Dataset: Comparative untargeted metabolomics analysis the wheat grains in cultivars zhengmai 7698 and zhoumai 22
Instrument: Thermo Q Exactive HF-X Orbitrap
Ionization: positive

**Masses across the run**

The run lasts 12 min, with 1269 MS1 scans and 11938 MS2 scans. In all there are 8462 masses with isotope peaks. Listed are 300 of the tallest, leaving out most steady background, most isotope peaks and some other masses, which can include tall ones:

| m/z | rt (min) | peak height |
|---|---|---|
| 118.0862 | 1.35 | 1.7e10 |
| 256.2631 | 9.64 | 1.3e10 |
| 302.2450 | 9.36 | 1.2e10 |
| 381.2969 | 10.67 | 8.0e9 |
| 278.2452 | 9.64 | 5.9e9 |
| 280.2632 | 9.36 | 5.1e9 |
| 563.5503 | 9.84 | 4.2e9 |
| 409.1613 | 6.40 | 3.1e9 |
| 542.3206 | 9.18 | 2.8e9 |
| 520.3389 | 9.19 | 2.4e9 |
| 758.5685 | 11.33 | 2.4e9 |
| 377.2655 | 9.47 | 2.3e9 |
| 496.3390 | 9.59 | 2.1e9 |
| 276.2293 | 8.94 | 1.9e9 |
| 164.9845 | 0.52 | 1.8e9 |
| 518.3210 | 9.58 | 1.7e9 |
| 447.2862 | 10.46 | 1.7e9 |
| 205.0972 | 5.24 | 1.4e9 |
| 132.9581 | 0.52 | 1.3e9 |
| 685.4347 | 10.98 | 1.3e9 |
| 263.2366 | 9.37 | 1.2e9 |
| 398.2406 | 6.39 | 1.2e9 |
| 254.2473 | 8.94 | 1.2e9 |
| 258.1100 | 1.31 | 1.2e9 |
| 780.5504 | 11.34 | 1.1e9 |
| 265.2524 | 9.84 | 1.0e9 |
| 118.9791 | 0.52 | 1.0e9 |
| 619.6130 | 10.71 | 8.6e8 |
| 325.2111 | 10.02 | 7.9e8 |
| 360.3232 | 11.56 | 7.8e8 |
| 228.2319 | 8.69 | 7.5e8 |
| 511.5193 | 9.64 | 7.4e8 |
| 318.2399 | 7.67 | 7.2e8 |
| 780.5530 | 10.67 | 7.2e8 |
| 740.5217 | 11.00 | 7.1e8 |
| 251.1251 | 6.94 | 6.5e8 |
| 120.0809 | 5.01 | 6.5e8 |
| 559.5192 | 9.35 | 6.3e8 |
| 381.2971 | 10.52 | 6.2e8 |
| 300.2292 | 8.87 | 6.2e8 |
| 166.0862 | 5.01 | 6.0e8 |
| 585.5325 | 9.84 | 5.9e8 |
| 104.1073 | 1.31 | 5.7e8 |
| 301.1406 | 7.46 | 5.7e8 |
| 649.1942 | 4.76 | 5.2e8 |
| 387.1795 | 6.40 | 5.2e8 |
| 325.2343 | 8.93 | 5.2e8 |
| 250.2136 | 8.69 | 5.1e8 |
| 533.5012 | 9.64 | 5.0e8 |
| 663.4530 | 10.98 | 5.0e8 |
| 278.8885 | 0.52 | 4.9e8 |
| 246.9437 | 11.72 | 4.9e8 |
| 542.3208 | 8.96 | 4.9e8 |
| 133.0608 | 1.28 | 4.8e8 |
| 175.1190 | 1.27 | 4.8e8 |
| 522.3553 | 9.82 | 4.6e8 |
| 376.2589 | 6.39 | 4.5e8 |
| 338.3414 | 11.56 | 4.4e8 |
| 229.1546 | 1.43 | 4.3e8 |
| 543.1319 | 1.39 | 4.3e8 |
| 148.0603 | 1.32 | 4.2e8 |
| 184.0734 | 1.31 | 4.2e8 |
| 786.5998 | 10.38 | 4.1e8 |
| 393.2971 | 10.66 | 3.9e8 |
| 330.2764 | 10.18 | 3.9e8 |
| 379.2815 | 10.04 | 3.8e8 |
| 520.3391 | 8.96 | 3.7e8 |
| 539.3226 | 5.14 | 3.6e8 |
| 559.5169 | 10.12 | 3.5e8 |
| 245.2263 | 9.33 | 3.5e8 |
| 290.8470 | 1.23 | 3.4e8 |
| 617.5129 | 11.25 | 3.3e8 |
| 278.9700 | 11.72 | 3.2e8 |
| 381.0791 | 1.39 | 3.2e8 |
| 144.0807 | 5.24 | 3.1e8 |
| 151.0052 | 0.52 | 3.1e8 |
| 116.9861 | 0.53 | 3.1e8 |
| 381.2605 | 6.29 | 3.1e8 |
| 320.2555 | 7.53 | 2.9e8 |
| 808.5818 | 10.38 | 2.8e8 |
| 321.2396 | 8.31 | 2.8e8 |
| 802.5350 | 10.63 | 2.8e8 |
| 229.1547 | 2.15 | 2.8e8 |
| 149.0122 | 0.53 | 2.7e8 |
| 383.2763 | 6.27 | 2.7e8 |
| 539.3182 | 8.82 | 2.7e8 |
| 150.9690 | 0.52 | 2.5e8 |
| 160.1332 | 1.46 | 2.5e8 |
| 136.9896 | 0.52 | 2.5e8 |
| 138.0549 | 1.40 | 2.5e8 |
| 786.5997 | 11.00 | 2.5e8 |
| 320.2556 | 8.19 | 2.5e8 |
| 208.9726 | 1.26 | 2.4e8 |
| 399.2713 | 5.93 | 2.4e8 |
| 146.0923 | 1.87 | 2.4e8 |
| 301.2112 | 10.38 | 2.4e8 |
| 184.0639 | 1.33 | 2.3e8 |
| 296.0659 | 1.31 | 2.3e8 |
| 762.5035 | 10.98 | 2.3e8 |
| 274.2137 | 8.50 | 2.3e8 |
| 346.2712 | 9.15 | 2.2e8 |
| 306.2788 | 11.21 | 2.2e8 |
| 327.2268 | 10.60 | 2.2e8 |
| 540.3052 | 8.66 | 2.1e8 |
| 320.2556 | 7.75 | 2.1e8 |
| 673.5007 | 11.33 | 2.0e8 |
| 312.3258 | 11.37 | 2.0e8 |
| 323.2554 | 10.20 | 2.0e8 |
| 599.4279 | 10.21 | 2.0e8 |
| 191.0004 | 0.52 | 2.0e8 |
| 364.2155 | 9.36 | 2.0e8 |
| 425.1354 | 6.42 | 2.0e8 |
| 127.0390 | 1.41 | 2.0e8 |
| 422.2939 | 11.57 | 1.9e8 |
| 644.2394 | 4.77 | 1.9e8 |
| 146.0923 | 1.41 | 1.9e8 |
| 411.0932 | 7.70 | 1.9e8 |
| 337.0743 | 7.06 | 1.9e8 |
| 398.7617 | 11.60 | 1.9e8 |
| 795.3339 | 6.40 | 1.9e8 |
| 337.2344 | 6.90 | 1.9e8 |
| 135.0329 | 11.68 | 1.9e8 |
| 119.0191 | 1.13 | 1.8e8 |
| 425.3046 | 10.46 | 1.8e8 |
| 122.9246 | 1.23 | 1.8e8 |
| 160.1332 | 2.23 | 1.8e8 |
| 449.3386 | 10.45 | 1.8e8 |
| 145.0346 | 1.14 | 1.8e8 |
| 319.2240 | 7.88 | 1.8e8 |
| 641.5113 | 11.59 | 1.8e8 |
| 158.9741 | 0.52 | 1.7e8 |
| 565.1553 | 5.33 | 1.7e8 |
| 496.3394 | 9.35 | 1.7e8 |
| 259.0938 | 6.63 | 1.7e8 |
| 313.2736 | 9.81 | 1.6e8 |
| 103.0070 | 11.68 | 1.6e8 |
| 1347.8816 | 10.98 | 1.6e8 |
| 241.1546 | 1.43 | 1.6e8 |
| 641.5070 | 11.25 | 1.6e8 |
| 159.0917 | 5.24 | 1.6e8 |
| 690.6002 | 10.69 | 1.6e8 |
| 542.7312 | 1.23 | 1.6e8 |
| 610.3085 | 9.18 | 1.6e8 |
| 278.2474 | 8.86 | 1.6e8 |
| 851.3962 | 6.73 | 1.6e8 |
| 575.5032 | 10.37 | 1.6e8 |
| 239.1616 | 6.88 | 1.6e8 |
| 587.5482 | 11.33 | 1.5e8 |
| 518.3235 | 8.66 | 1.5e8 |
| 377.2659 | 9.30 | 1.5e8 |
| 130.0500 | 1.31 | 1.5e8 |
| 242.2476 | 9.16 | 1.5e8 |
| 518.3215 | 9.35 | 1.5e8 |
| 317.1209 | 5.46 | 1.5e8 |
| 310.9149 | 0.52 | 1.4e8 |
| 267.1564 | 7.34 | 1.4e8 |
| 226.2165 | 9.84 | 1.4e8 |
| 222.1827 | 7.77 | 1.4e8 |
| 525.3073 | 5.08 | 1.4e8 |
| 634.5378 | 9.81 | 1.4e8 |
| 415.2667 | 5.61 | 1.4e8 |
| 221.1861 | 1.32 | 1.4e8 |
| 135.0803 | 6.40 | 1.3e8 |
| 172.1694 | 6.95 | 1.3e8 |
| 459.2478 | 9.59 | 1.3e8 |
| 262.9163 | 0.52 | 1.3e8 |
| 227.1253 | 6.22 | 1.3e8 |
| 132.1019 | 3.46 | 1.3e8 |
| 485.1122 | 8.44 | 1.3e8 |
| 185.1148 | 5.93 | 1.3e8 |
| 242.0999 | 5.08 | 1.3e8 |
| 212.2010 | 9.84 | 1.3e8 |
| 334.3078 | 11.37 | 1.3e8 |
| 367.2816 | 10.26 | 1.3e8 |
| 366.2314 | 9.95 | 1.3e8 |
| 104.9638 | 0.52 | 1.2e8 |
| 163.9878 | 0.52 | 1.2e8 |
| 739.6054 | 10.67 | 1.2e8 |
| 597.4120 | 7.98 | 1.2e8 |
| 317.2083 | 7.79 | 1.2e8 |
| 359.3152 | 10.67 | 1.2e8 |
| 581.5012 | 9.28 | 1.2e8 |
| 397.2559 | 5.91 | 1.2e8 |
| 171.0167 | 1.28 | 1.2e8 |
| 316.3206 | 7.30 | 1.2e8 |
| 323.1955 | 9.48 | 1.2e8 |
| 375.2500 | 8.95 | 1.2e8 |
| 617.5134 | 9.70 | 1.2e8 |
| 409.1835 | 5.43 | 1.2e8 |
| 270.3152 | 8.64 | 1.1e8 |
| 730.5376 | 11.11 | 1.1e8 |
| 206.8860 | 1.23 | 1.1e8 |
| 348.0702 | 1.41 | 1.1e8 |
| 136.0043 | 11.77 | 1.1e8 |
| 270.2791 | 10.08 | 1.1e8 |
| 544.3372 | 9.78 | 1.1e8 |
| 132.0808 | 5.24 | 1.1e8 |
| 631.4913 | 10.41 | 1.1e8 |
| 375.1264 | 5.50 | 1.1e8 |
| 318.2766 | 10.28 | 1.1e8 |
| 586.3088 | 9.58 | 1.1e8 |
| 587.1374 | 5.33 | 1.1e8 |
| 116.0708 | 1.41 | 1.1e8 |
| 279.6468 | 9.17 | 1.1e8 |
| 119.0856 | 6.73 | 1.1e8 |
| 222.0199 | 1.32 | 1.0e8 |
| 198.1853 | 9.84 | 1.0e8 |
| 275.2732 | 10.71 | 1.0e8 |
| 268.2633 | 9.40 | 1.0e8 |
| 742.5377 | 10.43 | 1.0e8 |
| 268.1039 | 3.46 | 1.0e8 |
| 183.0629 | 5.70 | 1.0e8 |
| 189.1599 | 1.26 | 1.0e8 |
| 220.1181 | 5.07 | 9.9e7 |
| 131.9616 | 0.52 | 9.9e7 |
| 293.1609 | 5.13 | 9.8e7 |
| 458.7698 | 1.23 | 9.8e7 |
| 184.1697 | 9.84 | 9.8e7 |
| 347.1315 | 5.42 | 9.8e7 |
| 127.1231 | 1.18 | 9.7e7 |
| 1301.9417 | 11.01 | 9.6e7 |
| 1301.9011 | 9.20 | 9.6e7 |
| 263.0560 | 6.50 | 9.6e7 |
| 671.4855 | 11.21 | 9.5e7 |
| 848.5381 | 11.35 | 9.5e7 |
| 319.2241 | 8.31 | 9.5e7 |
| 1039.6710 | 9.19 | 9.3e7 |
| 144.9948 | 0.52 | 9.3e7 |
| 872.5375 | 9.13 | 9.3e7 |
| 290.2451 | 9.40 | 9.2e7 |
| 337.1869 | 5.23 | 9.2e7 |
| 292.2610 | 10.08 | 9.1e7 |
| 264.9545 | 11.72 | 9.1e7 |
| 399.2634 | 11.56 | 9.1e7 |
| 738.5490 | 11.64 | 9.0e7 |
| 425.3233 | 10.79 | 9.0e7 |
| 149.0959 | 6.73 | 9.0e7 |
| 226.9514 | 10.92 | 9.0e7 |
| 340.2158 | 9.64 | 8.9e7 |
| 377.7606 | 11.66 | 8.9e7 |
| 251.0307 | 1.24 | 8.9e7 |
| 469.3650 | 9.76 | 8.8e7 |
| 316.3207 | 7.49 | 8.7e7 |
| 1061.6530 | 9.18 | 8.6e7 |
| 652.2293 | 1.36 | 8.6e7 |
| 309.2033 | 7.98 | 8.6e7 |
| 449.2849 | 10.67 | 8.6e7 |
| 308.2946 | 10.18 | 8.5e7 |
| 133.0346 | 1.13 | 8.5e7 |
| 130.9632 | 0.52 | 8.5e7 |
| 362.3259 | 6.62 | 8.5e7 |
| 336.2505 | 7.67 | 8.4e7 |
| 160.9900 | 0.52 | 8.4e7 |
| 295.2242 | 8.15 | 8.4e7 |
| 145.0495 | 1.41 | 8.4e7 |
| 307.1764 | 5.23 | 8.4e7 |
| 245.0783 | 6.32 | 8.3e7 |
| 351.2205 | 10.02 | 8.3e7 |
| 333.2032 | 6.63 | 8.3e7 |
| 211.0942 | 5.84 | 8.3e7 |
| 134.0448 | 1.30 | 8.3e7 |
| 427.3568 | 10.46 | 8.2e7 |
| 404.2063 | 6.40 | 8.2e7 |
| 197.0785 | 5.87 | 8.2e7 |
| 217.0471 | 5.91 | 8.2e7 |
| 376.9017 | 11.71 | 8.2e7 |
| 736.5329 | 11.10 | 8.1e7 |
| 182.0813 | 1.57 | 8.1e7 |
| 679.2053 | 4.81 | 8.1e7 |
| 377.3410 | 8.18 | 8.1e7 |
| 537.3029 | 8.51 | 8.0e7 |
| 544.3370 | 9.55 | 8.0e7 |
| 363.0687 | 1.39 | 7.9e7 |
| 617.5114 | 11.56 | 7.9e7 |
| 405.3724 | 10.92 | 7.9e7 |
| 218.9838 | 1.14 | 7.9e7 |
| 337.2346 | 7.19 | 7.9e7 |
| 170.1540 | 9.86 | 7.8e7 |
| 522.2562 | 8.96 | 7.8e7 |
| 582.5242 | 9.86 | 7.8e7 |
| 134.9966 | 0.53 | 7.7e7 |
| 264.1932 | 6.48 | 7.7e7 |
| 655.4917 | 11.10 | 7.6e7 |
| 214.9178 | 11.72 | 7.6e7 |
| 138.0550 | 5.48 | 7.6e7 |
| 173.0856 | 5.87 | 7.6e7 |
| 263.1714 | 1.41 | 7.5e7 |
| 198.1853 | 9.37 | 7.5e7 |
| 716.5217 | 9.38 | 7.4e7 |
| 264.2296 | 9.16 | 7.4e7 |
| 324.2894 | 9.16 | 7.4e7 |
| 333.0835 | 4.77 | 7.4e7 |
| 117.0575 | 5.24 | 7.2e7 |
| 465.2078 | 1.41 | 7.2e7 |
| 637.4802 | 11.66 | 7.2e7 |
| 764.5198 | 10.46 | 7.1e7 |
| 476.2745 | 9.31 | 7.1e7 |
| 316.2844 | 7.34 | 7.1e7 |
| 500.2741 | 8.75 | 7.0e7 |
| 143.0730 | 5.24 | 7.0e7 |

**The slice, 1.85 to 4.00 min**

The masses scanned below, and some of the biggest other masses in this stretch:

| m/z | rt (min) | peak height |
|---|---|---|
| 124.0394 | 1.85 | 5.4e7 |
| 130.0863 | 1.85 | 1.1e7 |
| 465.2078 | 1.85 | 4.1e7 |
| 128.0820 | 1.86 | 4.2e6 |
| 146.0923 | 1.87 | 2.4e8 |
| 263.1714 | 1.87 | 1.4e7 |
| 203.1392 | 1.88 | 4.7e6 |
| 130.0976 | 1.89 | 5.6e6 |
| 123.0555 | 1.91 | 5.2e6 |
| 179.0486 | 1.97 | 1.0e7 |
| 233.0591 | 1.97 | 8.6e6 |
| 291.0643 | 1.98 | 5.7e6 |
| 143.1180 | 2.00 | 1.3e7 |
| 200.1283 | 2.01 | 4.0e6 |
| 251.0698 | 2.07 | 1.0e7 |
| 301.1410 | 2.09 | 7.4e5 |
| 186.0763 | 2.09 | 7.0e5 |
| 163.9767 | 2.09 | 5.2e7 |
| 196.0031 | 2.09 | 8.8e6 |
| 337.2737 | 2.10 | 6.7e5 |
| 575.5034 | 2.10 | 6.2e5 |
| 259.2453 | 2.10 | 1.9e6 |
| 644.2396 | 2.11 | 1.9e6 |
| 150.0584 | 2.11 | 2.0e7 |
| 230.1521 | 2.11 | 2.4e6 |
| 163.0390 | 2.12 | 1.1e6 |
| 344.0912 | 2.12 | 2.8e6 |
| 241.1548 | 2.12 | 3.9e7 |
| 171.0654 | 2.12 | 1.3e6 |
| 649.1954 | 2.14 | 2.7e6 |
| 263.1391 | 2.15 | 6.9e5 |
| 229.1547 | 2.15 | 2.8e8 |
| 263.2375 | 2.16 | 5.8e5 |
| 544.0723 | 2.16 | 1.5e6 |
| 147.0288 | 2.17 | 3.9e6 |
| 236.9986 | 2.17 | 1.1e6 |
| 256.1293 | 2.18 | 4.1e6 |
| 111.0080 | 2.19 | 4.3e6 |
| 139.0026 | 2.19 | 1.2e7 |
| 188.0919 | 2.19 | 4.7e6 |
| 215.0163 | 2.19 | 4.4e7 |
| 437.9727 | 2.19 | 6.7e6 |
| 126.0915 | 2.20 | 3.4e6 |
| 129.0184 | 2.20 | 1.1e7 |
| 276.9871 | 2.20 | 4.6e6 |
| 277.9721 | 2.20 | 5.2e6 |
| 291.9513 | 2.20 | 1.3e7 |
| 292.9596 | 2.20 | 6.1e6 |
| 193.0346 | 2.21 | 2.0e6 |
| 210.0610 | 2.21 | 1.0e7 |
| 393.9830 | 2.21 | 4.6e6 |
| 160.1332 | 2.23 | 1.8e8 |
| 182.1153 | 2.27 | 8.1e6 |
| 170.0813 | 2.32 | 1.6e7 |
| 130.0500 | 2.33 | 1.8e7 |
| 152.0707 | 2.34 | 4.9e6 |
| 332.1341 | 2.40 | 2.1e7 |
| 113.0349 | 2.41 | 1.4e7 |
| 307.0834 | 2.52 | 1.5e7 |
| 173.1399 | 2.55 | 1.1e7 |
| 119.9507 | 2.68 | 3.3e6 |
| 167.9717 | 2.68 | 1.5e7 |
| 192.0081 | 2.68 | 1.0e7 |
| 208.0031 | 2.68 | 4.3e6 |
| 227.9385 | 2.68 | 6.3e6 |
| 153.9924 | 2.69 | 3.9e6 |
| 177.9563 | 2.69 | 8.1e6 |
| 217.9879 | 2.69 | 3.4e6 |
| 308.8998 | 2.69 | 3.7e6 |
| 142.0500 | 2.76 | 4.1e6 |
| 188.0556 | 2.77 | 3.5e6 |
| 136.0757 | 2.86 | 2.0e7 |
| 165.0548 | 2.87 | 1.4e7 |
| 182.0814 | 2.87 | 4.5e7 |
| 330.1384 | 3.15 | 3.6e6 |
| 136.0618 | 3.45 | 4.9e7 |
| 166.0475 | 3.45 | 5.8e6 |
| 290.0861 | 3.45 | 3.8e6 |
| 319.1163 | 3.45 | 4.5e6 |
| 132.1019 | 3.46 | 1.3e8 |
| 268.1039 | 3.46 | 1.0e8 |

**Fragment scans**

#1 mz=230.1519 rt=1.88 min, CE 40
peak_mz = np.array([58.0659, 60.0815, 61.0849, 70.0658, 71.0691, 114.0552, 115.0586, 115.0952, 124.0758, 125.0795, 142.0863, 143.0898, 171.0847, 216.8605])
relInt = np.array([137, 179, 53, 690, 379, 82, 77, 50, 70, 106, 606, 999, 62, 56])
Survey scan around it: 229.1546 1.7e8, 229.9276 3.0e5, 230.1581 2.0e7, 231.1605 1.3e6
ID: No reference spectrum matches. No formula scored well. Small ions: 114.0552 C5H8NO2+, 70.0658 C4H8N+, 60.0815 C3H10N+, 58.0659 C3H8N+. Often a marker: 70.0658 (proline immonium); isomers are possible. The spectrum may be mixed.

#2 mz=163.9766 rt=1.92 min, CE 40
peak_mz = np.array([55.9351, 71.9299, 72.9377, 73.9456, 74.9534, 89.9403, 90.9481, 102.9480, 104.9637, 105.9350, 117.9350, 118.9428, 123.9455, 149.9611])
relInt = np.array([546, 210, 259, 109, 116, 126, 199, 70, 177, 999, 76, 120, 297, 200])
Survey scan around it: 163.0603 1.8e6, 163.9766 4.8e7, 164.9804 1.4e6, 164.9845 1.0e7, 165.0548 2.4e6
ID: Likely inorganic or metal-containing ion. (p = 0.80)

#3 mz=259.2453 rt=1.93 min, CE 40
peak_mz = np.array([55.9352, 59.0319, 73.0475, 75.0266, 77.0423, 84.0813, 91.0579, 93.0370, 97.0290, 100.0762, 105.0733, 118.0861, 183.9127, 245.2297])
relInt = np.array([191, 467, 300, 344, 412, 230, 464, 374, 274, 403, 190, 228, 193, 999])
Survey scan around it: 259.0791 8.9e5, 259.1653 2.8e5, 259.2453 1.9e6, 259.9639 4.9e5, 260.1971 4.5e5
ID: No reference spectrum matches. No formula scored well. The spectrum may be mixed.

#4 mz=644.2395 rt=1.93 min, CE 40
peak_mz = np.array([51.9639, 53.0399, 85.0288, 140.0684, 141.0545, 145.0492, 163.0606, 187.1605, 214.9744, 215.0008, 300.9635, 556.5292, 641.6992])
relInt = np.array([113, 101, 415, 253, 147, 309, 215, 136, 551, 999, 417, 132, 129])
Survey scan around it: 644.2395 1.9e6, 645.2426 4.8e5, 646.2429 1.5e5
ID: Tentative composition C25H42NO18+. A better scan would help confirm this. Some main peaks are unassigned, so the spectrum may be mixed.

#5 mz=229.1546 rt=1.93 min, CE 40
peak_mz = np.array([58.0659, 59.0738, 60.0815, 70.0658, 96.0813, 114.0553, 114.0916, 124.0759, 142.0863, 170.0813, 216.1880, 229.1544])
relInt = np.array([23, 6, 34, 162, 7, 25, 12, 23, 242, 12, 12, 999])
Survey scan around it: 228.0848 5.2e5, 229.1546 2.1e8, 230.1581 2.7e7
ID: Likely Tmap, CC(C(=O)N1CCCC1C(=O)[O-])[N+](C)(C)C (C11H21N2O3, [M]+). (p = 0.70). Class: Carboxylic acids and derivatives.
Structure candidates for C11H20N2O3 [M]+, most likely first:
Tmap, CC(C(=O)N1CCCC1C(=O)[O-])[N+](C)(C)C (70%)
something else (30%)
Annotated peaks:
m/z 229.1544 C11H21N2O3+ precursor
m/z 170.0813 C8H12NO3+
m/z 142.0863 C7H12NO2+
m/z 124.0759 C7H10NO+
m/z 114.0916 C6H12NO+
m/z 114.0553 C5H8NO2+
m/z 70.0658 C4H8N+ pyrrolinium (proline/pyrrolidine immonium)
m/z 60.0815 C3H10N+ protonated trimethylamine
m/z 58.0659 C3H8N+

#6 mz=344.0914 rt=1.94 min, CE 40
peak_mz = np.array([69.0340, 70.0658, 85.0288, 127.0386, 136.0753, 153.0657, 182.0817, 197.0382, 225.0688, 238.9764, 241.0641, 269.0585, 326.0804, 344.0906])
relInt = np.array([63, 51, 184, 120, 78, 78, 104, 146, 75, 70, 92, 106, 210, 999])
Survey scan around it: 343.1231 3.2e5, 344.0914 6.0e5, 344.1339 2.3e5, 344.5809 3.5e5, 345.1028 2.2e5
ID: Tentative composition C13H18N3O6S+. A better scan would help confirm this. (p = 0.71).
Annotated peaks:
m/z 344.0906 C13H18N3O6S+ precursor
m/z 326.0804 C13H16N3O5S+
m/z 269.0585 C11H13N2O4S+
m/z 241.0641 C10H13N2O3S+
m/z 225.0688 C10H13N2O2S+
m/z 197.0382 C8H9N2O2S+
m/z 182.0817 C9H12NO3+
m/z 153.0657 C7H9N2O2+
m/z 136.0753 C8H10NO+
m/z 127.0386 C6H7O3+
m/z 85.0288 C4H5O2+
m/z 70.0658 C4H8N+
m/z 69.0340 C4H5O+

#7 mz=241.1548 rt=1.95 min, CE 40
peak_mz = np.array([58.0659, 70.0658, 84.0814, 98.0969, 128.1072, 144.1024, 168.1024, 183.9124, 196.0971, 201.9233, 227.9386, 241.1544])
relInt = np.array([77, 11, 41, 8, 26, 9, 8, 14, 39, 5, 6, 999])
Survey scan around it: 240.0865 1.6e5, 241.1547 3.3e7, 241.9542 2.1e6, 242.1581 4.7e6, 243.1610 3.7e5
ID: Composition C12H21N2O3+; not identified further. (p = 1.00). Class: Carboxylic acids and derivatives.
Annotated peaks:
m/z 241.1544 C12H21N2O3+ precursor
m/z 196.0971 C10H14NO3+
m/z 168.1024 C9H14NO2+
m/z 144.1024 C7H14NO2+
m/z 128.1072 C7H14NO+
m/z 98.0969 C6H12N+
m/z 84.0814 C5H10N+
m/z 70.0658 C4H8N+
m/z 58.0659 C3H8N+

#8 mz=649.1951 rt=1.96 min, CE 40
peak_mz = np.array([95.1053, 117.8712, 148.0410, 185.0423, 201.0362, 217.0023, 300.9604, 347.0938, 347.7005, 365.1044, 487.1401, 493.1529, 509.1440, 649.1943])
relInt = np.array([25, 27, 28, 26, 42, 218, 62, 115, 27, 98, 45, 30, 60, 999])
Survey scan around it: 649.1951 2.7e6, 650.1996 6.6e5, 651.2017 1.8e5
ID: Tentative composition C25H38NaO18+. A better scan would help confirm this.

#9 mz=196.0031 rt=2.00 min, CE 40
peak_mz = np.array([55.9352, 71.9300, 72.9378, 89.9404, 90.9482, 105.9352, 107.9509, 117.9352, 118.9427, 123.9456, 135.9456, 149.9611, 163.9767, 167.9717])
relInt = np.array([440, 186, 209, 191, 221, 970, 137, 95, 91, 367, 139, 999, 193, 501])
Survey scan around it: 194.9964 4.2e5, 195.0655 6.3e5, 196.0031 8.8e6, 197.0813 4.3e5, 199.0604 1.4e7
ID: Likely inorganic or metal-containing ion. (p = 0.80)

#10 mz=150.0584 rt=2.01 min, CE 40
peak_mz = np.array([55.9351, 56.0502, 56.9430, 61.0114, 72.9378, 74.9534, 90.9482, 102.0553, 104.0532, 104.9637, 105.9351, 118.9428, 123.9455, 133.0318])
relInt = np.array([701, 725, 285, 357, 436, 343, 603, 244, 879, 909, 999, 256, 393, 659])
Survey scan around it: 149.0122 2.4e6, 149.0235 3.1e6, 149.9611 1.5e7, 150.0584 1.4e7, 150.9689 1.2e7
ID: Composition C5H12NO2S+; not identified further. Some main peaks are unassigned, so the spectrum may be mixed. The spectrum may be mixed.

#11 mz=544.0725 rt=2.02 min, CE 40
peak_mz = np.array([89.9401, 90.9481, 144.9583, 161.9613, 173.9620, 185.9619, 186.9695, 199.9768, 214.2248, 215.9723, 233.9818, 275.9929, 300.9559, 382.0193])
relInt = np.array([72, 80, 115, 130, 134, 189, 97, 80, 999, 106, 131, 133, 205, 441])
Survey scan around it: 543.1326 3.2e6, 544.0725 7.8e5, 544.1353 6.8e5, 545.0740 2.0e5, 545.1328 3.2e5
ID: Likely inorganic or metal-containing ion. (p = 0.65)

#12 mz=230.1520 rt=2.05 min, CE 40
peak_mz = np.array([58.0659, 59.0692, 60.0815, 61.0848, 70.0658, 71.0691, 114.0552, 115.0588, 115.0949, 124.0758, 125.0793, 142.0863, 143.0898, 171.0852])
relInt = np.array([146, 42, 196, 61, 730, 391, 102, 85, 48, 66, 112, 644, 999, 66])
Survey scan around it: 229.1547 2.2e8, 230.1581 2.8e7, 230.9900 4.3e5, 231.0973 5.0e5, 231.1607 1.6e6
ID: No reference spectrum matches. No formula scored well. Small ions: 114.0552 C5H8NO2+, 70.0658 C4H8N+, 60.0815 C3H10N+, 58.0659 C3H8N+. Often a marker: 70.0658 (proline immonium); isomers are possible. The spectrum may be mixed.

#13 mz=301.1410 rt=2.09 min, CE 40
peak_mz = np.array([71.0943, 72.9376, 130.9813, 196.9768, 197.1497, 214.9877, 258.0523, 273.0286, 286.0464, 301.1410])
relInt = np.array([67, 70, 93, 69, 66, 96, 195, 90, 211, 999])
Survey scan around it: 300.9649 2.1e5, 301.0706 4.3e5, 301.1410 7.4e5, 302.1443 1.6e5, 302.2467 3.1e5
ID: Tentative composition C16H22NaO4+. This ion alone may not settle the call. The spectrum may be mixed.

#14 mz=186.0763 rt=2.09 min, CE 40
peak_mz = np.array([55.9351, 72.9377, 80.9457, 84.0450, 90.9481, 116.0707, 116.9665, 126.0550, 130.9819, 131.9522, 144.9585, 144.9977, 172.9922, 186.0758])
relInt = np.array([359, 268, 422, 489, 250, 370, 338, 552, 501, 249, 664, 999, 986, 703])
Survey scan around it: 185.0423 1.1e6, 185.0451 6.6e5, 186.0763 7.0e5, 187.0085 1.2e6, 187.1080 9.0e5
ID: Tentative composition C8H12NO4+. This ion alone may not settle the call. The spectrum may be mixed.

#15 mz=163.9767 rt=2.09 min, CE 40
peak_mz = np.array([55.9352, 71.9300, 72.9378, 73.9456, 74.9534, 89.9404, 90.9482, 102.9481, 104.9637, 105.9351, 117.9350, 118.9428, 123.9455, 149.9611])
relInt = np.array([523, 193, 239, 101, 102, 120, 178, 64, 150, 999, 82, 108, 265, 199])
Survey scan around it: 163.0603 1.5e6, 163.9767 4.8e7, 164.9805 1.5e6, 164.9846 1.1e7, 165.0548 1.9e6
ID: Likely inorganic or metal-containing ion. (p = 0.80)

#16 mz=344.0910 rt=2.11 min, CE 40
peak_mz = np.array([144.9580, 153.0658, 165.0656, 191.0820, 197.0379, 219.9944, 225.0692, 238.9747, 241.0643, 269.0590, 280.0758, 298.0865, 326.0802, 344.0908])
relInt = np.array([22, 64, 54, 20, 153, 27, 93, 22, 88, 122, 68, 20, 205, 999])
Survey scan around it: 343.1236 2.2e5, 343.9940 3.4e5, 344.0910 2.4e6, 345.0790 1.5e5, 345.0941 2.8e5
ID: Ion C13H18N3O6S+, likely [M+H]+ of C13H17N3O6S; structure open. (p = 0.71).
Annotated peaks:
m/z 344.0908 C13H18N3O6S+ precursor
m/z 326.0802 C13H16N3O5S+
m/z 298.0865 C12H16N3O4S+
m/z 280.0758 C12H14N3O3S+
m/z 269.0590 C11H13N2O4S+
m/z 241.0643 C10H13N2O3S+
m/z 225.0692 C10H13N2O2S+
m/z 197.0379 C8H9N2O2S+
m/z 191.0820 C10H11N2O2+
m/z 165.0656 C8H9N2O2+
m/z 153.0658 C7H9N2O2+

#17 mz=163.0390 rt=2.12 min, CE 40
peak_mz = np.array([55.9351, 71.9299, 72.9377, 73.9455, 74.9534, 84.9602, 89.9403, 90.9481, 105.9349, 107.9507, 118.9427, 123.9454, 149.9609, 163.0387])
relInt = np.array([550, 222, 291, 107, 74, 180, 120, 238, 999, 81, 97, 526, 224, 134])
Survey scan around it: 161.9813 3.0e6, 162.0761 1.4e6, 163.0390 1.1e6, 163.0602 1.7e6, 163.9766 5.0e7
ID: Likely inorganic or metal-containing ion. (p = 0.80) The spectrum may be mixed.

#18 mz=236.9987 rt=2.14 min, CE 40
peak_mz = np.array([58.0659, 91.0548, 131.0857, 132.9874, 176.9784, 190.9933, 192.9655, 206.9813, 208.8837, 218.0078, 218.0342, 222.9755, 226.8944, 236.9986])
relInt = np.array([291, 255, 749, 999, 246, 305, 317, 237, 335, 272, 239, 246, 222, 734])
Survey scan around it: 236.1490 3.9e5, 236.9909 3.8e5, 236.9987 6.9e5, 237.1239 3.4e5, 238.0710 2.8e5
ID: Likely inorganic or metal-containing ion. (p = 0.80) The spectrum may be mixed.

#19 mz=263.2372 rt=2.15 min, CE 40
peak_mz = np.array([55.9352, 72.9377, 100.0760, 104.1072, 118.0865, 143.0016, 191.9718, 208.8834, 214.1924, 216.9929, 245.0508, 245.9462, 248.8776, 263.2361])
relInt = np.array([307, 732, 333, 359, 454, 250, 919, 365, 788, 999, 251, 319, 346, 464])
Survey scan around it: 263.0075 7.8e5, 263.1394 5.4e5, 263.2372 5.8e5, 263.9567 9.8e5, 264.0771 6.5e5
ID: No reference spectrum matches. No formula scored well. The spectrum may be mixed.

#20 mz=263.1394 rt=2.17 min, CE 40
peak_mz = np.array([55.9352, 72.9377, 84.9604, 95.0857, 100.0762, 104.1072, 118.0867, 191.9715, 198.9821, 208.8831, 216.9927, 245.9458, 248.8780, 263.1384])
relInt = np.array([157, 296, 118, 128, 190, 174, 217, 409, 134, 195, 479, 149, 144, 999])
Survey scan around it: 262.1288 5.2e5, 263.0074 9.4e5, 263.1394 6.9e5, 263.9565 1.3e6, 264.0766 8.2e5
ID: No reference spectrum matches. No formula scored well. Small ions: 118.0867 C5H12NO2+, 104.1072 C5H14NO+, 100.0762 C5H10NO+, 95.0857 C7H11+. Often a marker: 104.1072 (choline); isomers are possible. The spectrum may be mixed.

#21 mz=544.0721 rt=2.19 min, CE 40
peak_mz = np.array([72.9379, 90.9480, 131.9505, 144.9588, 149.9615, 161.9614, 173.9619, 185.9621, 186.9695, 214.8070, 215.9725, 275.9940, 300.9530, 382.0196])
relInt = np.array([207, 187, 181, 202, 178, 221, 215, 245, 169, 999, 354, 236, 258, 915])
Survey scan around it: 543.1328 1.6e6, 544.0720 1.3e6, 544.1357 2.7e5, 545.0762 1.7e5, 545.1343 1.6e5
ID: Likely inorganic or metal-containing ion. (p = 0.80)

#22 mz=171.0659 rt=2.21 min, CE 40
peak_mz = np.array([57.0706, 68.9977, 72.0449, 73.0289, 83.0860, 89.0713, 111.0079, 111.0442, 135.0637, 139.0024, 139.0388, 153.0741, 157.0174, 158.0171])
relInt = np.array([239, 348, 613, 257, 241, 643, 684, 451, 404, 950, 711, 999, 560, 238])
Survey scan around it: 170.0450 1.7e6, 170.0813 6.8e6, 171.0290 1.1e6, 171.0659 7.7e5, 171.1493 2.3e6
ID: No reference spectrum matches. No formula scored well. Mass differences fit C2H4O2 to 111.0442. Small ions: 111.0079 C5H3O3+, 89.0713 C3H9N2O+, 83.0860 C6H11+, 73.0289 C3H5O2+, 57.0706 C4H9+. The spectrum may be mixed.

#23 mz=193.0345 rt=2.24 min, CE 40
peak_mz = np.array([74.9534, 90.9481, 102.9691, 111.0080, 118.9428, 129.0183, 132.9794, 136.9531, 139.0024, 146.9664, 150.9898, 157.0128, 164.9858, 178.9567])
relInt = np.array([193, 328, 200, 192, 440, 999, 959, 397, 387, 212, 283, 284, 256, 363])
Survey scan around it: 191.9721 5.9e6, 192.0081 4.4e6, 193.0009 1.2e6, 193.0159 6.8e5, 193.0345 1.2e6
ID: [M+H]+ of C6H8O7; probably Citric acid, O=C(O)CC(O)(CC(=O)O)C(=O)O or a near isomer. Some main peaks are unassigned, so the spectrum may be mixed. The spectrum may be mixed.

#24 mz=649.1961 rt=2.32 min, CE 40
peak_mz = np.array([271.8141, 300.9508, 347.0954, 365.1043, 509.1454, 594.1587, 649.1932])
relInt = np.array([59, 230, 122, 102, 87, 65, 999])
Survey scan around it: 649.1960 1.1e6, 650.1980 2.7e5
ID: Composition C25H38NaO18+; not identified further. A better scan would help confirm this.

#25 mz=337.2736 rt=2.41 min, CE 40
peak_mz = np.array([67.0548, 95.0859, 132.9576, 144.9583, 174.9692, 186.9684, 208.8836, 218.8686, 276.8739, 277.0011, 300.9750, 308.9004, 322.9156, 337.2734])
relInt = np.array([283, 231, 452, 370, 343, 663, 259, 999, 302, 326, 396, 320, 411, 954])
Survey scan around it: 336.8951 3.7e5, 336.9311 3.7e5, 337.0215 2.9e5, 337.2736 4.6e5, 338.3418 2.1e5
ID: Composition C21H37O3+; not identified further. A better scan would help confirm this. Some main peaks are unassigned, so the spectrum may be mixed. The spectrum may be mixed.

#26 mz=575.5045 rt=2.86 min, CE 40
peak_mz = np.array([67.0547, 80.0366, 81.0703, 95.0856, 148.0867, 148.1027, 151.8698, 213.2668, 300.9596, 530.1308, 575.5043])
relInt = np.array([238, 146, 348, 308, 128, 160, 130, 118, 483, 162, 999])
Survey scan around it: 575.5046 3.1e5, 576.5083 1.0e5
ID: Tentative composition C37H67O4+. A better scan would help confirm this.

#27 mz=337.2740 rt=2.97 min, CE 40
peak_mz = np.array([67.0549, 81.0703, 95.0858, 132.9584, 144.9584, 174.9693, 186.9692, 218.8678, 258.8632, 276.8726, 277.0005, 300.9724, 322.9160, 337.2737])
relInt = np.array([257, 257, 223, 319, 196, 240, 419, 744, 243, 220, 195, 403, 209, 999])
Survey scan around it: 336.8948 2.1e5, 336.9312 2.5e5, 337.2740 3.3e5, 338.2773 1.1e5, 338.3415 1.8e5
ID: Composition C21H37O3+; not identified further. A better scan would help confirm this. Some main peaks are unassigned, so the spectrum may be mixed. The spectrum may be mixed.

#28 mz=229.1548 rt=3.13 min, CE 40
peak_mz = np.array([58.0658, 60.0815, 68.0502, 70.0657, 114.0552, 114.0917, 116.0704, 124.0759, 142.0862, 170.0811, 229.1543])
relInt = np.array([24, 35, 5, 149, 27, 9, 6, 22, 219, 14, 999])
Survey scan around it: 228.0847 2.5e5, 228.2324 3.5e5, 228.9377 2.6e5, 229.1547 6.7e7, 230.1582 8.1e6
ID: Likely Tmap, CC(C(=O)N1CCCC1C(=O)[O-])[N+](C)(C)C (C11H21N2O3, [M]+). (p = 0.71). Class: Carboxylic acids and derivatives.
Structure candidates for C11H20N2O3 [M]+, most likely first:
Tmap, CC(C(=O)N1CCCC1C(=O)[O-])[N+](C)(C)C (71%)
something else (29%)
Annotated peaks:
m/z 229.1543 C11H21N2O3+ precursor
m/z 170.0811 C8H12NO3+
m/z 142.0862 C7H12NO2+
m/z 124.0759 C7H10NO+
m/z 114.0917 C6H12NO+
m/z 114.0552 C5H8NO2+
m/z 70.0657 C4H8N+ pyrrolinium (proline/pyrrolidine immonium)
m/z 60.0815 C3H10N+ protonated trimethylamine
m/z 58.0658 C3H8N+

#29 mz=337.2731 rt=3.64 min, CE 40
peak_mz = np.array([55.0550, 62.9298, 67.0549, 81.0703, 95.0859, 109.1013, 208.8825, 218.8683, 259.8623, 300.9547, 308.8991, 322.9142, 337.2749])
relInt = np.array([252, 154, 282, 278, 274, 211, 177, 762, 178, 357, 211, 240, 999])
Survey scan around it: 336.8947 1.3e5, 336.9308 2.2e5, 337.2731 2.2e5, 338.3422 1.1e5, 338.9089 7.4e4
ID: Composition C21H37O3+; not identified further. The spectrum may be mixed.

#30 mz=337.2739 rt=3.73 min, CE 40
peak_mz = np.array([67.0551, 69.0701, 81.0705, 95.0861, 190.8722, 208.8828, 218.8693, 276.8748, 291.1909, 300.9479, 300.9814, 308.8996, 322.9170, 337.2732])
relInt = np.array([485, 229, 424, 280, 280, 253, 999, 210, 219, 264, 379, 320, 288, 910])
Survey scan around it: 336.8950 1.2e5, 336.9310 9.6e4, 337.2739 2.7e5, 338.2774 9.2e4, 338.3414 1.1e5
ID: Composition C21H37O3+; not identified further. A better scan would help confirm this. Some main peaks are unassigned, so the spectrum may be mixed.

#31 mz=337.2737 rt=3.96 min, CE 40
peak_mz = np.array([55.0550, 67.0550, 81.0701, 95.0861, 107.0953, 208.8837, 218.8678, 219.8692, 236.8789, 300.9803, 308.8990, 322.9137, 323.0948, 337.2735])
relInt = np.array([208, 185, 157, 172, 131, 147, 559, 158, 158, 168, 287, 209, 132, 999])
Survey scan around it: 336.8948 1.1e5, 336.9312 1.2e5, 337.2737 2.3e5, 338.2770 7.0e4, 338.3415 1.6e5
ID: Composition C21H37O3+; not identified further. A better scan would help confirm this. The spectrum may be mixed.

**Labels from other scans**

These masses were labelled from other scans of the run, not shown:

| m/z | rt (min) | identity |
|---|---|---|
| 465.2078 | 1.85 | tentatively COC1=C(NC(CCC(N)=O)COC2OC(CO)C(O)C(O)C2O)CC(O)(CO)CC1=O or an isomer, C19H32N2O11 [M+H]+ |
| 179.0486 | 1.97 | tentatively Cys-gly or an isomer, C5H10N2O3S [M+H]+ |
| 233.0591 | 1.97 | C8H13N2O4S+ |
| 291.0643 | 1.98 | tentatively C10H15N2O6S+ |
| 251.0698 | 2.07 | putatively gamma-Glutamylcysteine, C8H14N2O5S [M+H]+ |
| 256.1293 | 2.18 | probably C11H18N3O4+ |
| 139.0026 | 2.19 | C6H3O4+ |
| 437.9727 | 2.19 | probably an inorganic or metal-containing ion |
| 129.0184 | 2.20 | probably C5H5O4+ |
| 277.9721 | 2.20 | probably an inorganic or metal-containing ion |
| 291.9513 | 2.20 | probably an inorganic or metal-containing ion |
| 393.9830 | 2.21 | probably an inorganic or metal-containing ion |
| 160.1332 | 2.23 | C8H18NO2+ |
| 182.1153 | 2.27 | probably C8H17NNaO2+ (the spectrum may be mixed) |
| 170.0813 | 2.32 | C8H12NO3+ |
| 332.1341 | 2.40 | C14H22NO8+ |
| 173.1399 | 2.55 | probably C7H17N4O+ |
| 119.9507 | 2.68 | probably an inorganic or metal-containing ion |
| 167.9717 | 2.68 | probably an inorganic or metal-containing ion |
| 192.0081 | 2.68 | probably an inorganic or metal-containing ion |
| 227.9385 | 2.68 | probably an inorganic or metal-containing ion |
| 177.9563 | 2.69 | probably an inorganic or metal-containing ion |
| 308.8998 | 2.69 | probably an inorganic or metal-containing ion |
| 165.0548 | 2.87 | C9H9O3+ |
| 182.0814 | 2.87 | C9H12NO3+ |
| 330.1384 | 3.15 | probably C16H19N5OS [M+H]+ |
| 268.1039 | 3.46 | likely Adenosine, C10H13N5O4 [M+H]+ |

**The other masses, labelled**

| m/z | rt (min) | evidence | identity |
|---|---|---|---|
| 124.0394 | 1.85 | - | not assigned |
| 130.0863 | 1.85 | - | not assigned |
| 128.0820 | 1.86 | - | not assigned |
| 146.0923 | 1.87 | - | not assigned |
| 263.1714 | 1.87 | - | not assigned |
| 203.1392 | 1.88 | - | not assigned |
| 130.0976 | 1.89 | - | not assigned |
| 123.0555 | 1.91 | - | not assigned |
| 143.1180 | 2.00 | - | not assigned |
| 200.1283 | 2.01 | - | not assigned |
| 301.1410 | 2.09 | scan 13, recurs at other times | tentatively C16H22NaO4+ (the spectrum may be mixed) (perhaps background, or a peak's tail) |
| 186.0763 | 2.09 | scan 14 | tentatively C8H12NO4+ (the spectrum may be mixed) |
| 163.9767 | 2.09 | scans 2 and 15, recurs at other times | probably an inorganic or metal-containing ion (perhaps background, or a peak's tail) |
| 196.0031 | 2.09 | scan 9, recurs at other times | probably an inorganic or metal-containing ion (perhaps background, or a peak's tail) |
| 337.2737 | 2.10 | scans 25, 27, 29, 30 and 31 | probably C21H37O3+ (the spectrum may be mixed) |
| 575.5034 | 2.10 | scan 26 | tentatively C37H67O4+ |
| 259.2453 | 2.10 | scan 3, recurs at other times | not assigned (perhaps background, or a peak's tail) |
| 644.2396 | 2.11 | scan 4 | tentatively C25H42NO18+ (the spectrum may be mixed) |
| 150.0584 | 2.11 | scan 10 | probably C5H12NO2S+ (the spectrum may be mixed) |
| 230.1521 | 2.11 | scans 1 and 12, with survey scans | probably an isotope peak of 229.1547 |
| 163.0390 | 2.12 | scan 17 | probably an inorganic or metal-containing ion |
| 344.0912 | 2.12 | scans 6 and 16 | probably C13H17N3O6S [M+H]+ |
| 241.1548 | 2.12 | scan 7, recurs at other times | C12H21N2O3+ (perhaps background, or a peak's tail) |
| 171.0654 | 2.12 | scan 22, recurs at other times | not assigned (perhaps background, or a peak's tail) |
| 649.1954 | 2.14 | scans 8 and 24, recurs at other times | tentatively C25H38NaO18+ (perhaps background, or a peak's tail) |
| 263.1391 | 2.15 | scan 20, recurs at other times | not assigned (perhaps background, or a peak's tail) |
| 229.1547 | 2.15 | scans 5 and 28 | likely Tmap, C11H21N2O3 [M]+ |
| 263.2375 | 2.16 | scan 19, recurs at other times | not assigned (perhaps background, or a peak's tail) |
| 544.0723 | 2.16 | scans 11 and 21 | probably an inorganic or metal-containing ion |
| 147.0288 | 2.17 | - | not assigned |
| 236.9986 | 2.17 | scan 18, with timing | probably [M+2Na-H]+ of the molecule that gives 193.0346 (likely Citric acid or an isomer) |
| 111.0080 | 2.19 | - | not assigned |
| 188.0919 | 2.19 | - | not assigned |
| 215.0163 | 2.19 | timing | probably [M+Na]+ of the molecule that gives 193.0346 (likely Citric acid or an isomer) |
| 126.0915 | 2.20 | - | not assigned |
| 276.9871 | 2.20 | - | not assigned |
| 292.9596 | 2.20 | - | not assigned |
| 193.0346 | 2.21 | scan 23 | likely Citric acid or an isomer, C6H8O7 [M+H]+ (the spectrum may be mixed) |
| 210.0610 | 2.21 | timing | probably [M+NH4]+ of the molecule that gives 193.0346 (likely Citric acid or an isomer) |
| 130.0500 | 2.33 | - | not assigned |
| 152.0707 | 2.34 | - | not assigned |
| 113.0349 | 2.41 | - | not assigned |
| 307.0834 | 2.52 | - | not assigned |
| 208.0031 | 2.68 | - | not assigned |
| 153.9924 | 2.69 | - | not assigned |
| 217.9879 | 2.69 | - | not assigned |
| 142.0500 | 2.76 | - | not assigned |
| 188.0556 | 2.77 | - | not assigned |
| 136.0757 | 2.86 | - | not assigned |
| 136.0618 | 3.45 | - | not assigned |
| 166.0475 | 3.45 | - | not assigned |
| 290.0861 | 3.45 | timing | probably [M+Na]+ of the molecule that gives 268.1039 (likely Adenosine) |
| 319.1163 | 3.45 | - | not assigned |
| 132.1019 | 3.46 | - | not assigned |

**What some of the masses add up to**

- At 2.21 min, 4 masses probably come from one molecule, likely Citric acid or an isomer (C6H8O7): 193.0346 [M+H]+, 215.0163 [M+Na]+, 210.0610 [M+NH4]+ and 236.9986 [M+2Na-H]+.
- At 3.46 min, 2 masses probably come from one molecule, likely Adenosine (C10H13N5O4): 268.1039 [M+H]+ and 290.0861 [M+Na]+.